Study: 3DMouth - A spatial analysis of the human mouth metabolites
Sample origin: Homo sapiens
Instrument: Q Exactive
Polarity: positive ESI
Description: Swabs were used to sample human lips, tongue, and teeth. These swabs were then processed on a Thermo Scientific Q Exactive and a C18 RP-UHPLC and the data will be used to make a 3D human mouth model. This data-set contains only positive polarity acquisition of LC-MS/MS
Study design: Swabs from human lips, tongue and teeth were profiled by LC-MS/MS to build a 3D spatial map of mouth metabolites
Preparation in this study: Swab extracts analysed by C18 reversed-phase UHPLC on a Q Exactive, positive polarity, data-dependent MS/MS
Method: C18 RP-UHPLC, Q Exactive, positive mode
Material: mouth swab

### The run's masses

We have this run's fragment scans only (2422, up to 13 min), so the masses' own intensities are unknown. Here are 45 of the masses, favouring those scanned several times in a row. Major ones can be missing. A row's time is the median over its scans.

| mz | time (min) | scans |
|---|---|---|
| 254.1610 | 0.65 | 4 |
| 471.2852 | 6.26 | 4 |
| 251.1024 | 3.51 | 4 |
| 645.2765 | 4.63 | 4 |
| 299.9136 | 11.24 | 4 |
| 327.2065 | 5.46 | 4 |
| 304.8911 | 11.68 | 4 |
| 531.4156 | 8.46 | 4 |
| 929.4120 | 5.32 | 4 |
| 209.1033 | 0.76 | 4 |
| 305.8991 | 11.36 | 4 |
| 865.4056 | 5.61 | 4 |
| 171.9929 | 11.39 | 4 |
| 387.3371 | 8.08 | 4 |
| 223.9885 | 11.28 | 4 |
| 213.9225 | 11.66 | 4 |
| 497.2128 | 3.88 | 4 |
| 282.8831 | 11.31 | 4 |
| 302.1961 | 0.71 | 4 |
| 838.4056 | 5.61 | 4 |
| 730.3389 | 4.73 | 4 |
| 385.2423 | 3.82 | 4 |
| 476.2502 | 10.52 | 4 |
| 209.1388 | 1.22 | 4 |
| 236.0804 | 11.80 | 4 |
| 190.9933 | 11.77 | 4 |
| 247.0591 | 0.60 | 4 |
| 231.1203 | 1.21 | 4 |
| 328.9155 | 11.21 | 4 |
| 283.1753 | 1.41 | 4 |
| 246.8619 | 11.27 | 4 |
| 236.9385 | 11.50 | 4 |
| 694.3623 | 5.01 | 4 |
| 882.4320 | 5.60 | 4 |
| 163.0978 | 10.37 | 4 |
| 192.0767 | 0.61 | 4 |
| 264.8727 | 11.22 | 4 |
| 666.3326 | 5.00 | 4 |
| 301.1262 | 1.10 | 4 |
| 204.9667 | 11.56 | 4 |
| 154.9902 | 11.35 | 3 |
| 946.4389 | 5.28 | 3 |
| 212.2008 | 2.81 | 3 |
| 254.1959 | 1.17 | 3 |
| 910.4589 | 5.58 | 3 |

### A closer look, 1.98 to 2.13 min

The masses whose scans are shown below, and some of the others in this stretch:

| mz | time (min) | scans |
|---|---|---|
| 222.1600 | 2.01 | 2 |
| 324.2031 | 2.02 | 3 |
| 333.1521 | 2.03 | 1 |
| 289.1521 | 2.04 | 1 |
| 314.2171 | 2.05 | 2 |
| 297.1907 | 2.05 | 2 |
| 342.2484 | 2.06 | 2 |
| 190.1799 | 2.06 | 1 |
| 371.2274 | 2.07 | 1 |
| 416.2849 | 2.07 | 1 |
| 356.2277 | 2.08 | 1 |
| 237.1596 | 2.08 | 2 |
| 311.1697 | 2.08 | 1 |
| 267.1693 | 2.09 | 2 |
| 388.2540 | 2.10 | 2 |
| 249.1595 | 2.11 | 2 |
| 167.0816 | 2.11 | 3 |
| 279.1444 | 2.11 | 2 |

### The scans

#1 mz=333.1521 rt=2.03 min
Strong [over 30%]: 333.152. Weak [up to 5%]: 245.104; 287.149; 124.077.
Ion C13H26NaO8+, likely [M+Na]+ of C13H26O8; structure open. A better scan would help confirm this. Estimated probability 0.74.

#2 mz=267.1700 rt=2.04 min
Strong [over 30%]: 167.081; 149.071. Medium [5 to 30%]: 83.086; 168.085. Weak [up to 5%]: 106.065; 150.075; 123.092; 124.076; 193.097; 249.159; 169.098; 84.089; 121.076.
Peaks explained: 167.081 C8H11N2O2+, 149.071 C8H9N2O+, 106.065 C7H8N+, 83.086 C6H11+. Tentative composition C14H23N2O3+. Estimated probability 0.86.

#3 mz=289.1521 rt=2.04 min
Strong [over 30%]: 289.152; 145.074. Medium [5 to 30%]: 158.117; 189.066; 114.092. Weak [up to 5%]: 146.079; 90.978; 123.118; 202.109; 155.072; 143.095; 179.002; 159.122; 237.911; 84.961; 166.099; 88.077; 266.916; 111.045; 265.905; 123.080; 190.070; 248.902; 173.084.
Fragments: 158.117 C8H16NO2+, 145.074 C7H10N2Na+, 114.092 C6H12NO+, 90.978 C3NaO2+. Tentative composition C14H22N2NaO3+. Estimated probability 0.69.

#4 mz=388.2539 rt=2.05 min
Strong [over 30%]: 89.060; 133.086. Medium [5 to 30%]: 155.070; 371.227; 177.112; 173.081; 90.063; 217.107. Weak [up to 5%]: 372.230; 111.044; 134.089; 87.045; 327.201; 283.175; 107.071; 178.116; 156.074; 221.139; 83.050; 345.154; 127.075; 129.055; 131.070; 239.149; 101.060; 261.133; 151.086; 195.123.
Assigned product ions: 371.227 C16H35O9+, 177.112 C8H17O4+, 111.044 C6H7O2+, 89.060 C4H9O2+. Tentatively Octaethylene glycol, OCCOCCOCCOCCOCCOCCOCCOCCO (C16H34O9, [M+NH4]+). Estimated probability 0.54.
Ranked candidates for C16H34O9 [M+NH4]+:
Octaethylene glycol, OCCOCCOCCOCCOCCOCCOCCOCCO 0.54
something else 0.46

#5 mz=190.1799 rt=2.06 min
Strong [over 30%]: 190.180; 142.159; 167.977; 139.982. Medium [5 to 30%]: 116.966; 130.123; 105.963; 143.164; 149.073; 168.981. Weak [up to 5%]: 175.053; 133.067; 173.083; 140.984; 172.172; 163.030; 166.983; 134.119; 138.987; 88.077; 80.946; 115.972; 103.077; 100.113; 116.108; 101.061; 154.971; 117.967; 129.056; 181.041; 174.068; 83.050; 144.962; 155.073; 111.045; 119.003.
Fragments: 142.159 C9H20N+, 134.119 C6H16NO2+, 130.123 C7H16NO+. Ion C10H24NO2+, likely [M+H]+ of C10H23NO2; structure open.

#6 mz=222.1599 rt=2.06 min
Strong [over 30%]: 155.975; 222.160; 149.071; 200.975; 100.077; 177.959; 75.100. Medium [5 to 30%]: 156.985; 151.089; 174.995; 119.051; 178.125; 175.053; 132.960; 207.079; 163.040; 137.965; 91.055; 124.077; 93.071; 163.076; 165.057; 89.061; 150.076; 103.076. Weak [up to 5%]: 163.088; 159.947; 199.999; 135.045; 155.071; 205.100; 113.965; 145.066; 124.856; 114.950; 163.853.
Assigned ions: 149.071 C8H9N2O+, 100.077 C5H10NO+. Ion C12H20N3O+, likely [M+H]+ of C12H19N3O; structure open. Much of the strong signal is not assigned to this ion.

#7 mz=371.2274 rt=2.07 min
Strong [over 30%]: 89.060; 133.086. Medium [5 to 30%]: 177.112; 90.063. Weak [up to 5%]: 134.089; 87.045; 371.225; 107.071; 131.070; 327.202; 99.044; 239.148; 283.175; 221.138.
Appears at about the same time as scan 4, and together they fit one molecule, C16H34O9, as [M+NH4]+ there and [M+H]+ here. Peaks explained: 177.112 C8H17O4+, 89.060 C4H9O2+. [M+H]+ of C16H34O9: Octaethylene glycol, OCCOCCOCCOCCOCCOCCOCCOCCO. Estimated probability 0.92.
Ranked candidates for C16H34O9 [M+H]+:
Octaethylene glycol, OCCOCCOCCOCCOCCOCCOCCOCCO 0.92
something else 0.08

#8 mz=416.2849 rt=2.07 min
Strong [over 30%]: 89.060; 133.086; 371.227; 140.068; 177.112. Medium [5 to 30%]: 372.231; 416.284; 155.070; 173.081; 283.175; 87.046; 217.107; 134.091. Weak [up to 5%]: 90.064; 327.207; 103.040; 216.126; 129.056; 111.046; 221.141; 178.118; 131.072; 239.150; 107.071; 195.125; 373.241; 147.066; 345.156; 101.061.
Ion C18H42NO9+, likely [M+NH4]+ of C18H38O9; structure open. A better scan would help confirm this. Estimated probability 0.78.
Ranked candidates for C18H38O9 [M+NH4]+:
3,6,9,12,15,18,21,24-octaoxahexacosan-1-ol, CCOCCOCCOCCOCCOCCOCCOCCOCCO 0.30
something else 0.70

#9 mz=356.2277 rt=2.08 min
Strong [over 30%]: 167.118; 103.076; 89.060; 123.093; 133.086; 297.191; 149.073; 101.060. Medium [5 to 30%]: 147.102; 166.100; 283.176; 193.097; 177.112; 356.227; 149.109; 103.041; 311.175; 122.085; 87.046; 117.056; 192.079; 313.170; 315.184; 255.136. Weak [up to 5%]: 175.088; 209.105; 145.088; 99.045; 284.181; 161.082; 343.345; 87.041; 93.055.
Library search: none. Formula: undetermined. By mass alone: 123.093 C7H11N2+, 89.060 C4H9O2+, 87.046 C4H7O2+.

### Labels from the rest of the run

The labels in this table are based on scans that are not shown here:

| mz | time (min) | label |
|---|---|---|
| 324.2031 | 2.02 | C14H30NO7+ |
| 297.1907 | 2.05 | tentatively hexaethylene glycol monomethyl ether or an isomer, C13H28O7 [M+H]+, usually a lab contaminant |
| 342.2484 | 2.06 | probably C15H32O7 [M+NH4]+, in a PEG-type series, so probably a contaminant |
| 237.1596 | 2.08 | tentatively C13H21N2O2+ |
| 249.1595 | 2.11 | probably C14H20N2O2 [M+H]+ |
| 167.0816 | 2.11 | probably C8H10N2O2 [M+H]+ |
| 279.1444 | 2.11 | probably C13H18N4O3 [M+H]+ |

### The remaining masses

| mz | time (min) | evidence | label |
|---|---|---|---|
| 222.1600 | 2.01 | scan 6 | probably C12H19N3O [M+H]+ (the spectrum may be mixed) |
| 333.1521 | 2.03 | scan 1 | probably C13H26O8 [M+Na]+ |
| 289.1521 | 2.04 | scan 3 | tentatively C14H22N2NaO3+ |
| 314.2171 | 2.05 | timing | probably [M+NH4]+ of the molecule that gives 297.1907 (tentatively hexaethylene glycol monomethyl ether or an isomer), usually a lab contaminant |
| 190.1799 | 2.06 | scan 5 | probably C10H23NO2 [M+H]+ |
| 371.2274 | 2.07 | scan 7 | Octaethylene glycol, C16H34O9 [M+H]+, usually a lab contaminant |
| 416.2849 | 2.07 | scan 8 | probably C18H38O9 [M+NH4]+, in a PEG-type series, so probably a contaminant |
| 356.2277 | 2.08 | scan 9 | unlabelled |
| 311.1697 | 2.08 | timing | probably [M+H]+ of the molecule that gives 333.1521 (C13H26O8) |
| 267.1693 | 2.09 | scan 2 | tentatively C14H23N2O3+ |
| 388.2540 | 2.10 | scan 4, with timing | probably [M+NH4]+ of the molecule that gives 371.2274 (Octaethylene glycol), usually a lab contaminant |

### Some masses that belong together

- At 2.03 min, 2 masses probably come from one molecule, C13H26O8: 333.1521 [M+Na]+ and 311.1697 [M+H]+.
- At 2.05 min, 2 masses probably come from one molecule, tentatively hexaethylene glycol monomethyl ether or an isomer (C13H28O7), usually a lab contaminant: 297.1907 [M+H]+ and 314.2171 [M+NH4]+.
- At 2.07 min, 2 masses probably come from one molecule, Octaethylene glycol (C16H34O9), usually a lab contaminant: 371.2274 [M+H]+ and 388.2540 [M+NH4]+.